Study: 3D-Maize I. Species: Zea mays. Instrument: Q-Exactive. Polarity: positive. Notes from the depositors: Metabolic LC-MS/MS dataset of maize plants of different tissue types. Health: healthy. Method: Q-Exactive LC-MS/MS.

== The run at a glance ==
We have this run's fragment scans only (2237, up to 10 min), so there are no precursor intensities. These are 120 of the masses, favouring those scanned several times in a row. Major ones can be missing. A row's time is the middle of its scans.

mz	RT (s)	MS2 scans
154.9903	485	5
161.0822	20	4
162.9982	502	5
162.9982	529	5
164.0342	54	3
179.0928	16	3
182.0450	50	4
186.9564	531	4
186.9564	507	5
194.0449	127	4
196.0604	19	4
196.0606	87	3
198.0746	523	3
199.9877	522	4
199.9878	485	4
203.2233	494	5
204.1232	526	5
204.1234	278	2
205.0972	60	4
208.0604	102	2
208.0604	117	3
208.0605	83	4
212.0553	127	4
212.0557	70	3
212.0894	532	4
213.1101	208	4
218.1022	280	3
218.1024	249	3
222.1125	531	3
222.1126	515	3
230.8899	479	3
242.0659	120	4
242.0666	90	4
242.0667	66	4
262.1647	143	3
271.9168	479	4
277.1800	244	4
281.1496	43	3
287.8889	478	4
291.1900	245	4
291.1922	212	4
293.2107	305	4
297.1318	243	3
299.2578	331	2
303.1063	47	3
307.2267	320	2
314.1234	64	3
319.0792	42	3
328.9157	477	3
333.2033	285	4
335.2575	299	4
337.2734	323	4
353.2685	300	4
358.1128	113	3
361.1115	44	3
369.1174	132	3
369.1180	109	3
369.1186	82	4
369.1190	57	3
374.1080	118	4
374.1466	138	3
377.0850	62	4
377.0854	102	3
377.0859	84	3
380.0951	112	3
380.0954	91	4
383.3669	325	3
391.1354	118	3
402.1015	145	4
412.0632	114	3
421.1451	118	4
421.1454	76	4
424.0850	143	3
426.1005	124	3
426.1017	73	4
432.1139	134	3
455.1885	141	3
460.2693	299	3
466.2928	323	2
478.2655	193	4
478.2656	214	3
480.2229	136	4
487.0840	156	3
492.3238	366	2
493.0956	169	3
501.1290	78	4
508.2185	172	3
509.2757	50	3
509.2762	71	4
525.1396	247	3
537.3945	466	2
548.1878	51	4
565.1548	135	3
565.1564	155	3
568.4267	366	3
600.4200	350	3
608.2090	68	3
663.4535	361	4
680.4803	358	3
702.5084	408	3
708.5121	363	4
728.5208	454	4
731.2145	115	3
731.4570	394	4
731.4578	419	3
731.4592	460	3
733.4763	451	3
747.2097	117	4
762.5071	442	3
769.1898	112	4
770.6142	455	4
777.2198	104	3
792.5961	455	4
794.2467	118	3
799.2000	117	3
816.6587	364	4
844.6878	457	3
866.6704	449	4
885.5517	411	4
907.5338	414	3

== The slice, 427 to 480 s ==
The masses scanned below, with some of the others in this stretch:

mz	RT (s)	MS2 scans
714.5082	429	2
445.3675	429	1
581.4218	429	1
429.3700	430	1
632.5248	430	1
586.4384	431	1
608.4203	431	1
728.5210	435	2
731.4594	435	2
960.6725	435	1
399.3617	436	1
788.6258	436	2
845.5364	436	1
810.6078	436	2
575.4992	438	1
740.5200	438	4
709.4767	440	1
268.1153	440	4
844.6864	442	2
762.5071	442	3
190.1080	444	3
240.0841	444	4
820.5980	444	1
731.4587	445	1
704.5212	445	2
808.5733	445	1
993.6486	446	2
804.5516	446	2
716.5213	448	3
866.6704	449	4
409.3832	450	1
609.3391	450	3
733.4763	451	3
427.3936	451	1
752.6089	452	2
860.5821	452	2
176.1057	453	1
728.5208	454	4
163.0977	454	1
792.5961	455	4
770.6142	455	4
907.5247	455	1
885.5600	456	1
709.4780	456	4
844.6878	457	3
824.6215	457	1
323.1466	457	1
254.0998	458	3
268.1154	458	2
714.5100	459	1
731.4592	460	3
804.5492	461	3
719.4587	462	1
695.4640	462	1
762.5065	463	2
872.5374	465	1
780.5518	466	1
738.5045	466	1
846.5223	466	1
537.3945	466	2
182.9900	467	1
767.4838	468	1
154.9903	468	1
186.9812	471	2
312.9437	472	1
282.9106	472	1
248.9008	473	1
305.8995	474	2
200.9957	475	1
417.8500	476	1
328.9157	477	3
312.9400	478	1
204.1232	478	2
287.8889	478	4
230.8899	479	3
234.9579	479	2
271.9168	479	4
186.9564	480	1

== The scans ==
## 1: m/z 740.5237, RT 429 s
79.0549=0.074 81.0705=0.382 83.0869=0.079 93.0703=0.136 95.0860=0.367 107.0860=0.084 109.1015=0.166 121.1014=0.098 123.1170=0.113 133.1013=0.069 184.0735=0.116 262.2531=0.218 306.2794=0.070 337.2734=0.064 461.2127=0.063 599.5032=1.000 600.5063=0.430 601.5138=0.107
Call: Composition C41H75NO8P+; not identified further.
Peak formulas, by exact mass:
- m/z 599.5032 C39H67O4+
- m/z 337.2734 C21H37O3+
- m/z 306.2794 C20H36NO+
- m/z 262.2531 C18H32N+
- m/z 184.0735 C5H15NO4P+
- m/z 133.1013 C10H13+
- m/z 123.1170 C9H15+
- m/z 121.1014 C9H13+
- m/z 109.1015 C8H13+
- m/z 107.0860 C8H11+
- m/z 95.0860 C7H11+
- m/z 93.0703 C7H9+
- m/z 81.0705 C6H9+
- m/z 79.0549 C6H7+

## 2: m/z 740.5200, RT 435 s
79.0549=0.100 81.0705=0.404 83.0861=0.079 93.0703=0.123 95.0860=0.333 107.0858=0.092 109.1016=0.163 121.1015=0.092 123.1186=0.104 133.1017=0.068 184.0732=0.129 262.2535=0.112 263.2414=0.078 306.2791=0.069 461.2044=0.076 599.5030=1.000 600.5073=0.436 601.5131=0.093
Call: Composition C41H75NO8P+; not identified further.
Peak formulas, by exact mass:
- m/z 599.5030 C39H67O4+
- m/z 306.2791 C20H36NO+
- m/z 262.2535 C18H32N+
- m/z 184.0732 C5H15NO4P+
- m/z 133.1017 C10H13+
- m/z 121.1015 C9H13+
- m/z 109.1016 C8H13+
- m/z 107.0858 C8H11+
- m/z 95.0860 C7H11+
- m/z 93.0703 C7H9+
- m/z 83.0861 C6H11+
- m/z 81.0705 C6H9+
- m/z 79.0549 C6H7+

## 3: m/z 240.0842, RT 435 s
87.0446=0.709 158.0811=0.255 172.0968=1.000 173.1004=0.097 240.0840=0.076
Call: C9H15NNaO5+; most likely C9H15NO5 as [M+Na]+. No structure assigned. Another ion of the same compound would help confirm this.
Peak formulas, by exact mass:
- m/z 240.0840 precursor
- m/z 172.0968 C8H14NO3+
- m/z 158.0811 C7H12NO3+
- m/z 87.0446 C4H7O2+

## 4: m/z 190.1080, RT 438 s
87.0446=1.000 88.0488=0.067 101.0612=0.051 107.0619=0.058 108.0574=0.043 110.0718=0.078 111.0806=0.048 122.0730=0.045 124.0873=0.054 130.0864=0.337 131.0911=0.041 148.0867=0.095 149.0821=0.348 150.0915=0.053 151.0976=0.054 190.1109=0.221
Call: Composition C8H16NO4+; not identified further.
Peak formulas, by exact mass:
- m/z 151.0976 C6H15O4+
- m/z 149.0821 C6H13O4+
- m/z 130.0864 C6H12NO2+
- m/z 111.0806 C7H11O+
- m/z 87.0446 C4H7O2+

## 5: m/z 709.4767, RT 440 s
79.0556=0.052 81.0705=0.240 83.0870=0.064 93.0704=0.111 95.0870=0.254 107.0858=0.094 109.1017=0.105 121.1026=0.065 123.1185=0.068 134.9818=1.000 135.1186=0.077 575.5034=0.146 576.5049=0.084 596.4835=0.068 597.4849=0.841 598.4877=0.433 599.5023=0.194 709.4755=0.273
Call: C38H71NaO8P+; most likely C38H71O8P as [M+Na]+. No structure assigned. Class: Glycerophospholipids.
Peak formulas, by exact mass:
- m/z 709.4755 precursor
- m/z 599.5023 C37H68NaO4+
- m/z 134.9818 CH5NaO4P+
- m/z 109.1017 C8H13+
- m/z 107.0858 C8H11+
- m/z 93.0704 C7H9+
- m/z 81.0705 C6H9+

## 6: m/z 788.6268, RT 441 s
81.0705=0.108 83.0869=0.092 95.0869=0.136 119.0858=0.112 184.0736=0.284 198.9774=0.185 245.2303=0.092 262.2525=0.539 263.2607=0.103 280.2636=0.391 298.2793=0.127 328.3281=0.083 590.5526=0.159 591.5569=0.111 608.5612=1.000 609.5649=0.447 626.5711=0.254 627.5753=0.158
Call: C44H86NO10+; most likely C44H85NO10 as [M+H]+. No structure assigned.
Peak formulas, by exact mass:
- m/z 627.5753 C42H75O3+
- m/z 626.5711 C38H76NO5+
- m/z 608.5612 C38H74NO4+
- m/z 590.5526 C38H72NO3+
- m/z 280.2636 C18H34NO+
- m/z 262.2525 C18H32N+
- m/z 119.0858 C9H11+
- m/z 81.0705 C6H9+

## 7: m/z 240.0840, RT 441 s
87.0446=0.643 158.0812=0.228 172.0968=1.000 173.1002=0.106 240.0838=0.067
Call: C9H15NNaO5+; most likely C9H15NO5 as [M+Na]+. No structure assigned. Another ion of the same compound would help confirm this.
Peak formulas, by exact mass:
- m/z 240.0838 precursor
- m/z 172.0968 C8H14NO3+
- m/z 158.0812 C7H12NO3+
- m/z 87.0446 C4H7O2+

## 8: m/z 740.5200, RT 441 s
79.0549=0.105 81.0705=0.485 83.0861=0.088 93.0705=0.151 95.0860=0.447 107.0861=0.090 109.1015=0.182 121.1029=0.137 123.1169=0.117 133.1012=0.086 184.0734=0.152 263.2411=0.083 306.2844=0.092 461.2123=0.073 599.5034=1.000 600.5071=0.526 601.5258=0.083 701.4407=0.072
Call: Composition C41H75NO8P+; not identified further. Class: Glycerophospholipids.
Peak formulas, by exact mass:
- m/z 599.5034 C39H67O4+
- m/z 184.0734 C5H15NO4P+
- m/z 133.1012 C10H13+
- m/z 123.1169 C9H15+
- m/z 109.1015 C8H13+
- m/z 107.0861 C8H11+
- m/z 95.0860 C7H11+
- m/z 93.0705 C7H9+
- m/z 83.0861 C6H11+
- m/z 81.0705 C6H9+
- m/z 79.0549 C6H7+

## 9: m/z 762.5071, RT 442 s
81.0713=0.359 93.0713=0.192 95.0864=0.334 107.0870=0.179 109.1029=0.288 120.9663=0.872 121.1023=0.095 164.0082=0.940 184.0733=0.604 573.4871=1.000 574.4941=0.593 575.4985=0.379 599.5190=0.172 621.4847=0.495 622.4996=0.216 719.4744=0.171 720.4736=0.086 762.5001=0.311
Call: Level 4: C43H73NO8P+.
Peak formulas, by exact mass:
- m/z 762.5001 precursor
- m/z 622.4996 C37H69NO4P+
- m/z 574.4941 C37H66O4+•
- m/z 573.4871 C37H65O4+
- m/z 184.0733 C5H15NO4P+
- m/z 121.1023 C9H13+
- m/z 95.0864 C7H11+

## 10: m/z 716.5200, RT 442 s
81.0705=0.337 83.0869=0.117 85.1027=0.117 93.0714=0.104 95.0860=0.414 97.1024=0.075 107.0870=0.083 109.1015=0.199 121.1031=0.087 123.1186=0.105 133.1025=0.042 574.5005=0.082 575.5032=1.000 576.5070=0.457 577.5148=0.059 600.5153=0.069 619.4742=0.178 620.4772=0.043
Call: PE 34:2, C39H74NO8P, [M+H]+; phosphatidylethanolamine by its class-specific fragments.
Peak formulas, by exact mass:
- m/z 600.5153 C35H71NO4P+
- m/z 575.5032 C37H67O4+
- m/z 109.1015 C8H13+
- m/z 95.0860 C7H11+
- m/z 81.0705 C6H9+

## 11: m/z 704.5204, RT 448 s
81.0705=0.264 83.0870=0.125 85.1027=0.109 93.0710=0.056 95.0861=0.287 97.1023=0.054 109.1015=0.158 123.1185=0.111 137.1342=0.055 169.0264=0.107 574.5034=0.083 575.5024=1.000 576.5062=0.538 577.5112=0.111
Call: C38H75NO8P+; most likely C38H71O8P as [M+NH4]+. No structure assigned. Class: Glycerophospholipids.
Peak formulas, by exact mass:
- m/z 575.5024 C37H67O4+
- m/z 169.0264 C4H10O5P+
- m/z 109.1015 C8H13+
- m/z 97.1023 C7H13+
- m/z 95.0861 C7H11+
- m/z 93.0710 C7H9+
- m/z 81.0705 C6H9+

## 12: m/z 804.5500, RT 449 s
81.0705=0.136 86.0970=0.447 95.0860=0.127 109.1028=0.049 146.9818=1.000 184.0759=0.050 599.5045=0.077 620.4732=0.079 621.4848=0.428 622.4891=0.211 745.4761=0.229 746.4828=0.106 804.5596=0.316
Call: Tentatively the lipid PC 36:4 (C44H80NO8P, [M+Na]+).
Peak formulas, by exact mass:
- m/z 804.5596 precursor
- m/z 745.4761 C41H71NaO8P+
- m/z 184.0759 C12H10NO+
- m/z 146.9818 C2H5NaO4P+
- m/z 95.0860 C7H11+
- m/z 86.0970 C5H12N+
- m/z 81.0705 C6H9+

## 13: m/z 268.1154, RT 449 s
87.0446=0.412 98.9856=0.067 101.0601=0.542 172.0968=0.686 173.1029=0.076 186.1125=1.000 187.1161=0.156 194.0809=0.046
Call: C11H19NNaO5+; most likely C11H19NO5 as [M+Na]+. No structure assigned. Another ion of the same compound would help confirm this.
Peak formulas, by exact mass:
- m/z 194.0809 C10H12NO3+
- m/z 186.1125 C9H16NO3+
- m/z 172.0968 C8H14NO3+
- m/z 101.0601 C5H9O2+
- m/z 87.0446 C4H7O2+

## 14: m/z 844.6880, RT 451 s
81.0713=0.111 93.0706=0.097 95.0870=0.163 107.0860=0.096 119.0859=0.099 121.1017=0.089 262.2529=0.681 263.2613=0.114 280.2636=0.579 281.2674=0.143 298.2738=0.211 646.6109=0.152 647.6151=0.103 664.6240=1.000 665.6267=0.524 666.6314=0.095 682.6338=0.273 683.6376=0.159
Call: Tentatively the lipid HexCer 42:1;O4 (C48H93NO10, [M+H]+).
Peak formulas, by exact mass:
- m/z 683.6376 C46H83O3+
- m/z 682.6338 C42H84NO5+
- m/z 665.6267 C46H81O2+
- m/z 664.6240 C42H82NO4+
- m/z 647.6151 C46H79O+
- m/z 298.2738 C18H36NO2+
- m/z 280.2636 C18H34NO+
- m/z 262.2529 C18H32N+
- m/z 121.1017 C9H13+
- m/z 119.0859 C9H11+
- m/z 107.0860 C8H11+
- m/z 93.0706 C7H9+

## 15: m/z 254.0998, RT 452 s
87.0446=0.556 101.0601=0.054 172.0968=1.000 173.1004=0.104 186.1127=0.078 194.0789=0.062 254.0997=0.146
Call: Tentatively 2-[acetyl(2-acetyloxyethyl)amino]ethyl acetate, CC(=O)OCCN(CCOC(C)=O)C(C)=O (C10H17NO5, [M+Na]+). Class: Carboxylic acids and derivatives.
Peak formulas, by exact mass:
- m/z 254.0997 precursor
- m/z 194.0789 C8H13NNaO3+
- m/z 186.1127 C9H16NO3+
- m/z 172.0968 C8H14NO3+
- m/z 101.0601 C5H9O2+
- m/z 87.0446 C4H7O2+
Possible structures for C10H17NO5 [M+Na]+ (probability):
- 2-[acetyl(2-acetyloxyethyl)amino]ethyl acetate, CC(=O)OCCN(CCOC(C)=O)C(C)=O: 65%
- something else: 35%

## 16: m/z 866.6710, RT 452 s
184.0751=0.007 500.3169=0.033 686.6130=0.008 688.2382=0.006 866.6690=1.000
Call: Tentative composition C48H93NNaO10+. A better scan would help confirm this.

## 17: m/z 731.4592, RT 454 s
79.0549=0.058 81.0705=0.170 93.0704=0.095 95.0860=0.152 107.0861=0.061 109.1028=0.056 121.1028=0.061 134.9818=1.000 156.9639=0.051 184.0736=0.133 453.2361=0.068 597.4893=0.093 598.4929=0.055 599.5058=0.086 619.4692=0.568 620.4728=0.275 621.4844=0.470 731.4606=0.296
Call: Fragments with one fitting formula: 107.0861 C8H11+, 95.0860 C7H11+, 93.0704 C7H9+, 81.0705 C6H9+, 79.0549 C6H7+.

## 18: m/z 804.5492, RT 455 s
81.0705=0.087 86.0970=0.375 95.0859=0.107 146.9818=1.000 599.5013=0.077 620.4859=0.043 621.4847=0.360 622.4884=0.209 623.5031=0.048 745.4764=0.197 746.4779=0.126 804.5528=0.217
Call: Tentatively the lipid PC 36:4 (C44H80NO8P, [M+Na]+).
Peak formulas, by exact mass:
- m/z 804.5528 precursor
- m/z 746.4779 C40H70NNaO8P+
- m/z 745.4764 C41H71NaO8P+
- m/z 599.5013 C37H68NaO4+
- m/z 146.9818 C2H5NaO4P+
- m/z 95.0859 C7H11+
- m/z 86.0970 C5H12N+
- m/z 81.0705 C6H9+

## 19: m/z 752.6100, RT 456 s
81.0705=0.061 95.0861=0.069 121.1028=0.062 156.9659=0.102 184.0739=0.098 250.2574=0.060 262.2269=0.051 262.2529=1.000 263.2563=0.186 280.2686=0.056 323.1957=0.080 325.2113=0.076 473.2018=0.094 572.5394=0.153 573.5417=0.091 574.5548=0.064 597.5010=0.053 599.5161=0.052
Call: Fragments with one fitting formula: 95.0861 C7H11+, 81.0705 C6H9+.

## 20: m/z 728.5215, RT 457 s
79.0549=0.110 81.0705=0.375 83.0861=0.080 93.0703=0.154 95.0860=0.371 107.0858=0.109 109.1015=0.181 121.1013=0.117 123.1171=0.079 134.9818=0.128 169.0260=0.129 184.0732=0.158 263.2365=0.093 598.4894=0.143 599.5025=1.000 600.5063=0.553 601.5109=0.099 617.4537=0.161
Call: Tentative composition C40H75NO8P+.
Peak formulas, by exact mass:
- m/z 617.4537 C34H66O7P+
- m/z 599.5025 C39H67O4+
- m/z 263.2365 C18H31O+
- m/z 184.0732 C5H15NO4P+
- m/z 169.0260 C4H10O5P+
- m/z 123.1171 C9H15+
- m/z 121.1013 C9H13+
- m/z 109.1015 C8H13+
- m/z 107.0858 C8H11+
- m/z 95.0860 C7H11+
- m/z 93.0703 C7H9+
- m/z 83.0861 C6H11+
- m/z 81.0705 C6H9+
- m/z 79.0549 C6H7+
Possible structures for C40H71O8P [M+NH4]+ (probability):
- CCCCCC=CCC=CCCCCCCCC(=O)OCC(COP(=O)(O)OC)OC(=O)CCCCCCCC=CCC=CCCCCC: 13%
- something else: 87%

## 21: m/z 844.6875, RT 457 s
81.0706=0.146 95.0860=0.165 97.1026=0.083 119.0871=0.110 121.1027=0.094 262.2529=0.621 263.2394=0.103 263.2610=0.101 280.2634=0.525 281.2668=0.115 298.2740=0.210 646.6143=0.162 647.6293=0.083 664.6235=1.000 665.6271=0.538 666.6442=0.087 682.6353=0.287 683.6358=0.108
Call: Tentatively the lipid HexCer 42:1;O4 (C48H93NO10, [M+H]+).
Peak formulas, by exact mass:
- m/z 682.6353 C42H84NO5+
- m/z 666.6442 C42H84NO4+
- m/z 665.6271 C46H81O2+
- m/z 664.6235 C42H82NO4+
- m/z 646.6143 C42H80NO3+
- m/z 298.2740 C18H36NO2+
- m/z 280.2634 C18H34NO+
- m/z 262.2529 C18H32N+
- m/z 95.0860 C7H11+
- m/z 81.0706 C6H9+

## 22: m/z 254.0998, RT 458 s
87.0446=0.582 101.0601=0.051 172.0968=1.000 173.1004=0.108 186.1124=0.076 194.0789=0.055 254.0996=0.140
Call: Tentatively 2-[acetyl(2-acetyloxyethyl)amino]ethyl acetate, CC(=O)OCCN(CCOC(C)=O)C(C)=O (C10H17NO5, [M+Na]+).
Peak formulas, by exact mass:
- m/z 254.0996 precursor
- m/z 194.0789 C8H13NNaO3+
- m/z 186.1124 C9H16NO3+
- m/z 172.0968 C8H14NO3+
- m/z 101.0601 C5H9O2+
- m/z 87.0446 C4H7O2+
Possible structures for C10H17NO5 [M+Na]+ (probability):
- 2-[acetyl(2-acetyloxyethyl)amino]ethyl acetate, CC(=O)OCCN(CCOC(C)=O)C(C)=O: 65%
- something else: 35%

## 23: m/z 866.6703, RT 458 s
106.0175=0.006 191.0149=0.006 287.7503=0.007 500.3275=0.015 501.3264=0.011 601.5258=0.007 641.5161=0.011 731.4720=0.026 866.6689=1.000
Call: Tentative composition C48H93NNaO10+. A better scan would help confirm this.

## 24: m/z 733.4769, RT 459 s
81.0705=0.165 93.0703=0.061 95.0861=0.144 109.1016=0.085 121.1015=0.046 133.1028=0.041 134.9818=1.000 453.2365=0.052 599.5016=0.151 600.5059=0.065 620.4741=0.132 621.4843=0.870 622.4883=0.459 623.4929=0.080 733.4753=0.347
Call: Tentatively CCCCCC=CCC=CCCCCCCCC(=O)OCC(COP(=O)(O)OC)OC(=O)CCCCCCCC=CCC=CCCCCC or a related isomer (C40H71O8P, [M+Na]+).
Peak formulas, by exact mass:
- m/z 733.4753 precursor
- m/z 599.5016 C37H68NaO4+
- m/z 453.2365 C22H39NaO6P+
- m/z 134.9818 CH5NaO4P+
- m/z 121.1015 C9H13+
- m/z 109.1016 C8H13+
- m/z 95.0861 C7H11+
- m/z 93.0703 C7H9+
- m/z 81.0705 C6H9+

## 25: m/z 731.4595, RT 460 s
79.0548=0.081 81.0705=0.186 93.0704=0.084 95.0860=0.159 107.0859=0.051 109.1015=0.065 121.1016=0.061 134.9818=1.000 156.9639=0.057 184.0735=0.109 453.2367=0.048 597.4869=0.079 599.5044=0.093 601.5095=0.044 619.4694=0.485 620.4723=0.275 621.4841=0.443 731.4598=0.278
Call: Fragments with one fitting formula: 121.1016 C9H13+, 109.1015 C8H13+, 107.0859 C8H11+, 95.0860 C7H11+, 93.0704 C7H9+, 81.0705 C6H9+, 79.0548 C6H7+.

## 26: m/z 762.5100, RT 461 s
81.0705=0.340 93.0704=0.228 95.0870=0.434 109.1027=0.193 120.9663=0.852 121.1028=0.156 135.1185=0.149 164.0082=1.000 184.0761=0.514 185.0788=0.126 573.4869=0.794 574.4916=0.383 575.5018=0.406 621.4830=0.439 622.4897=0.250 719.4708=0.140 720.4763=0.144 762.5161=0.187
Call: Fragments with one fitting formula: 93.0704 C7H9+, 81.0705 C6H9+.

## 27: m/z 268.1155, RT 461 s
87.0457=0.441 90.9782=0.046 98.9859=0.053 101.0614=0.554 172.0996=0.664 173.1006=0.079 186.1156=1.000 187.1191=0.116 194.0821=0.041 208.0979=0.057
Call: Composition C11H19NNaO5+; not identified further. Another ion of the same compound would help confirm this. Much of the strong signal is not assigned to this ion.

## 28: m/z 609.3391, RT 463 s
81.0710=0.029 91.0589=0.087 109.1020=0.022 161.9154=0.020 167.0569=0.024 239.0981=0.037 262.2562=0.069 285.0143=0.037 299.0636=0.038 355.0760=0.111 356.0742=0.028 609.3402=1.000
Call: Reads as siloxane background ion. A better scan would help confirm this.

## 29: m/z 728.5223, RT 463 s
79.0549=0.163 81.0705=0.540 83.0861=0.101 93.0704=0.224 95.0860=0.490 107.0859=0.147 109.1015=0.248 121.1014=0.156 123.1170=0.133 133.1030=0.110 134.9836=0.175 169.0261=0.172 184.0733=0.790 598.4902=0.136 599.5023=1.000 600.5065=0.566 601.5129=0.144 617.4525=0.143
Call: Elutes with scan 24, and together they fit one molecule, C40H71O8P, as [M+Na]+ there and [M+NH4]+ here. That would make the ion C40H75NO8P+.
Peak formulas, by exact mass:
- m/z 617.4525 C34H66O7P+
- m/z 599.5023 C39H67O4+
- m/z 184.0733 C5H15NO4P+
- m/z 169.0261 C4H10O5P+
- m/z 134.9836 C3H4O4P+
- m/z 123.1170 C9H15+
- m/z 121.1014 C9H13+
- m/z 109.1015 C8H13+
- m/z 107.0859 C8H11+
- m/z 95.0860 C7H11+
- m/z 93.0704 C7H9+
- m/z 83.0861 C6H11+
- m/z 81.0705 C6H9+
- m/z 79.0549 C6H7+

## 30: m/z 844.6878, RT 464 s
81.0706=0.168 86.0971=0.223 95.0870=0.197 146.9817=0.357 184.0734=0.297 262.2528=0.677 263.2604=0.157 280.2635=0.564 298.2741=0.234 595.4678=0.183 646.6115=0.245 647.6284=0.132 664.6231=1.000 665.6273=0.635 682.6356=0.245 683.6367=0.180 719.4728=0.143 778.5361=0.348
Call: Tentatively the lipid HexCer 42:1;O4 (C48H93NO10, [M+H]+).
Peak formulas, by exact mass:
- m/z 683.6367 C46H83O3+
- m/z 682.6356 C42H84NO5+
- m/z 665.6273 C46H81O2+
- m/z 664.6231 C42H82NO4+
- m/z 646.6115 C42H80NO3+
- m/z 298.2741 C18H36NO2+
- m/z 280.2635 C18H34NO+
- m/z 262.2528 C18H32N+
- m/z 86.0971 C5H12N+
- m/z 81.0706 C6H9+

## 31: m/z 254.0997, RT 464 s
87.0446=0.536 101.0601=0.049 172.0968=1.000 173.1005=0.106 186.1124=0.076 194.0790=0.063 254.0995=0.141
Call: Tentatively 2-[acetyl(2-acetyloxyethyl)amino]ethyl acetate, CC(=O)OCCN(CCOC(C)=O)C(C)=O (C10H17NO5, [M+Na]+).
Peak formulas, by exact mass:
- m/z 254.0995 precursor
- m/z 194.0790 C8H13NNaO3+
- m/z 186.1124 C9H16NO3+
- m/z 172.0968 C8H14NO3+
- m/z 101.0601 C5H9O2+
- m/z 87.0446 C4H7O2+
Possible structures for C10H17NO5 [M+Na]+ (probability):
- 2-[acetyl(2-acetyloxyethyl)amino]ethyl acetate, CC(=O)OCCN(CCOC(C)=O)C(C)=O: 65%
- something else: 35%

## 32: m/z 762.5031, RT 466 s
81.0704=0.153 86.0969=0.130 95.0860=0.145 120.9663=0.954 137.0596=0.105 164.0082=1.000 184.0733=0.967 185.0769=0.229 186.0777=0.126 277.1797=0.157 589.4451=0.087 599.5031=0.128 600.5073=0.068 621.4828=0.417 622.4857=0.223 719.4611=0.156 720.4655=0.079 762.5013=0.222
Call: Composition C41H74NNaO8P+; not identified further.
Peak formulas, by exact mass:
- m/z 762.5013 precursor
- m/z 719.4611 C39H69NaO8P+
- m/z 622.4857 C40H64NO4+
- m/z 277.1797 C17H25O3+
- m/z 164.0082 C2H8NNaO4P+
- m/z 137.0596 C8H9O2+
- m/z 95.0860 C7H11+
- m/z 86.0969 C5H12N+
- m/z 81.0704 C6H9+

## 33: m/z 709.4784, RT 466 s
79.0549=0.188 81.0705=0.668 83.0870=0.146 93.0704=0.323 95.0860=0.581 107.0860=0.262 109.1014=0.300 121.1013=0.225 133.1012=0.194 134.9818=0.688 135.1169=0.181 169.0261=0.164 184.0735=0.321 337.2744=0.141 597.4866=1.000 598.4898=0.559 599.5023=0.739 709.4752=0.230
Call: Fragments with one fitting formula: 135.1169 C10H15+, 133.1012 C10H13+, 121.1013 C9H13+, 109.1014 C8H13+, 107.0860 C8H11+, 95.0860 C7H11+, 93.0704 C7H9+, 81.0705 C6H9+, 79.0549 C6H7+.

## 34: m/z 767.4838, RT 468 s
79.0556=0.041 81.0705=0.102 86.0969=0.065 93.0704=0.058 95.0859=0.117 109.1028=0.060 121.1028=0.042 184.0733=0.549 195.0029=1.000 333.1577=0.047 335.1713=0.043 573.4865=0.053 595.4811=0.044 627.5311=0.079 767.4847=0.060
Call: Fragments with one fitting formula: 95.0859 C7H11+, 93.0704 C7H9+, 86.0969 C5H12N+, 81.0705 C6H9+.

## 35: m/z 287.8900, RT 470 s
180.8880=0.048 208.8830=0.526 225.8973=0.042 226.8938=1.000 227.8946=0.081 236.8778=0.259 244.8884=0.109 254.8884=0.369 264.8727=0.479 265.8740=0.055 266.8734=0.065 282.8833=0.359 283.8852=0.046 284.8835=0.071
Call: Reads as inorganic or metal-containing ion.

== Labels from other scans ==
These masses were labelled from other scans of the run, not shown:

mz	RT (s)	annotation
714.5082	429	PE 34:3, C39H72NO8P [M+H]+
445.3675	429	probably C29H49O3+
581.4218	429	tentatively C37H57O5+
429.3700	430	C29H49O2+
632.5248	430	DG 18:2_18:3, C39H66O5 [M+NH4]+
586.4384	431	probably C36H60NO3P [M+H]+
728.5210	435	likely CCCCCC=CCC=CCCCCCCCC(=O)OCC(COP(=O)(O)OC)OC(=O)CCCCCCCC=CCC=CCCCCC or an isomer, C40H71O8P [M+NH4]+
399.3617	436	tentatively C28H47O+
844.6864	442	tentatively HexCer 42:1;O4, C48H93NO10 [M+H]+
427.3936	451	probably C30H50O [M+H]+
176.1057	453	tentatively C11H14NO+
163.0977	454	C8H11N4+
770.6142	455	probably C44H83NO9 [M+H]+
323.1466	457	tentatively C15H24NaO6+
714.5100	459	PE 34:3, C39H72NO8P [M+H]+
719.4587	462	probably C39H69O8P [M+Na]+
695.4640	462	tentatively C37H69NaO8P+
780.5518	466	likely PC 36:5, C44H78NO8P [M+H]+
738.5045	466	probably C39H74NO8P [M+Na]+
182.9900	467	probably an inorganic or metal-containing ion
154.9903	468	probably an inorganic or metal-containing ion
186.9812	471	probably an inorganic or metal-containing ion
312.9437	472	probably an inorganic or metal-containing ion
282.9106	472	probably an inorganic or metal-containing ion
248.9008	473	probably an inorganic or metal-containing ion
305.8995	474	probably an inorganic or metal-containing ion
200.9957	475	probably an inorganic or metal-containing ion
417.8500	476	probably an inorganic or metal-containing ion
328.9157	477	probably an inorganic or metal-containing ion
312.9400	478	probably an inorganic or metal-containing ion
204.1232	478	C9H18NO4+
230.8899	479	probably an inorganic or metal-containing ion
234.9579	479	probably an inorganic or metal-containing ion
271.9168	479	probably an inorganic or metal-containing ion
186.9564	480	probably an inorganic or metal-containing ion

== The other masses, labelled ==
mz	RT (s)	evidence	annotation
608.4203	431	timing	probably [M+Na]+ of the molecule that gives 586.4384 (C36H60NO3P)
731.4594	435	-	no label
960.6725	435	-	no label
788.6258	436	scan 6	probably C44H85NO10 [M+H]+
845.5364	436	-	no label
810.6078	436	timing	probably [M+Na]+ of the molecule that gives 788.6258 (C44H85NO10)
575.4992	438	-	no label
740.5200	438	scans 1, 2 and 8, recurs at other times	C41H75NO8P+ (perhaps background, or a peak's tail)
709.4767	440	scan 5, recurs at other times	probably C38H71O8P [M+Na]+ (perhaps background, or a peak's tail)
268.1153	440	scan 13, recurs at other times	probably C11H19NO5 [M+Na]+ (perhaps background, or a peak's tail)
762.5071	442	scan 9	C43H73NO8P+
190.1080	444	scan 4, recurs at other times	C8H16NO4+ (perhaps background, or a peak's tail)
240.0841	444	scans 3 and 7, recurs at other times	probably C9H15NO5 [M+Na]+ (perhaps background, or a peak's tail)
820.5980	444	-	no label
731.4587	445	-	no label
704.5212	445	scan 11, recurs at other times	probably C38H71O8P [M+NH4]+ (perhaps background, or a peak's tail)
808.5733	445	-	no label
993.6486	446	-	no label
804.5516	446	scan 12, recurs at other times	tentatively PC 36:4, C44H80NO8P [M+Na]+ (perhaps background, or a peak's tail)
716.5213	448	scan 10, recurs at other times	PE 34:2, C39H74NO8P [M+H]+ (perhaps background, or a peak's tail)
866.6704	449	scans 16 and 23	tentatively C48H93NNaO10+
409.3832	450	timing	probably [M+H-H2O]+ of the molecule that gives 427.3936 (C30H50O)
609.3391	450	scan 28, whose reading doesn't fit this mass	no label
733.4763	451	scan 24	tentatively CCCCCC=CCC=CCCCCCCCC(=O)OCC(COP(=O)(O)OC)OC(=O)CCCCCCCC=CCC=CCCCCC or an isomer, C40H71O8P [M+Na]+
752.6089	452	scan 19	no label
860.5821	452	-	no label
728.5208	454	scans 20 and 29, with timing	probably [M+NH4]+ of the molecule that gives 733.4763 (C40H71O8P)
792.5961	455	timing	probably [M+Na]+ of the molecule that gives 770.6142 (C44H83NO9)
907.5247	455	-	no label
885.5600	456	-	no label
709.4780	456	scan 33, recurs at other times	no label (perhaps background, or a peak's tail)
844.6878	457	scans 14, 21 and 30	tentatively HexCer 42:1;O4, C48H93NO10 [M+H]+
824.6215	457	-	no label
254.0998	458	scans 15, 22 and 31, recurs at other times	tentatively 2-[acetyl(2-acetyloxyethyl)amino]ethyl acetate, C10H17NO5 [M+Na]+, usually a lab contaminant (perhaps background, or a peak's tail)
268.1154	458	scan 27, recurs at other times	probably C11H19NNaO5+ (the spectrum may be mixed) (perhaps background, or a peak's tail)
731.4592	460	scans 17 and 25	no label
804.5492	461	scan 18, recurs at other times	tentatively PC 36:4, C44H80NO8P [M+Na]+ (perhaps background, or a peak's tail)
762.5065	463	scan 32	C41H74NNaO8P+
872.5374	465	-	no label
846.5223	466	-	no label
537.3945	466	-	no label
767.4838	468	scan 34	no label
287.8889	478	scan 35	probably an inorganic or metal-containing ion

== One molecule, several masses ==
- At 431 s, 2 masses probably come from one molecule, C36H60NO3P: 586.4384 [M+H]+ and 608.4203 [M+Na]+.
- At 436 s, 2 masses probably come from one molecule, C44H85NO10: 788.6258 [M+H]+ and 810.6078 [M+Na]+.
- At 451 s, 2 masses probably come from one molecule, tentatively CCCCCC=CCC=CCCCCCCCC(=O)OCC(COP(=O)(O)OC)OC(=O)CCCCCCCC=CCC=CCCCCC or an isomer (C40H71O8P): 733.4763 [M+Na]+ and 728.5208 [M+NH4]+.
- At 451 s, 2 masses probably come from one molecule, C30H50O: 427.3936 [M+H]+ and 409.3832 [M+H-H2O]+.
- At 455 s, 2 masses probably come from one molecule, C44H83NO9: 770.6142 [M+H]+ and 792.5961 [M+Na]+.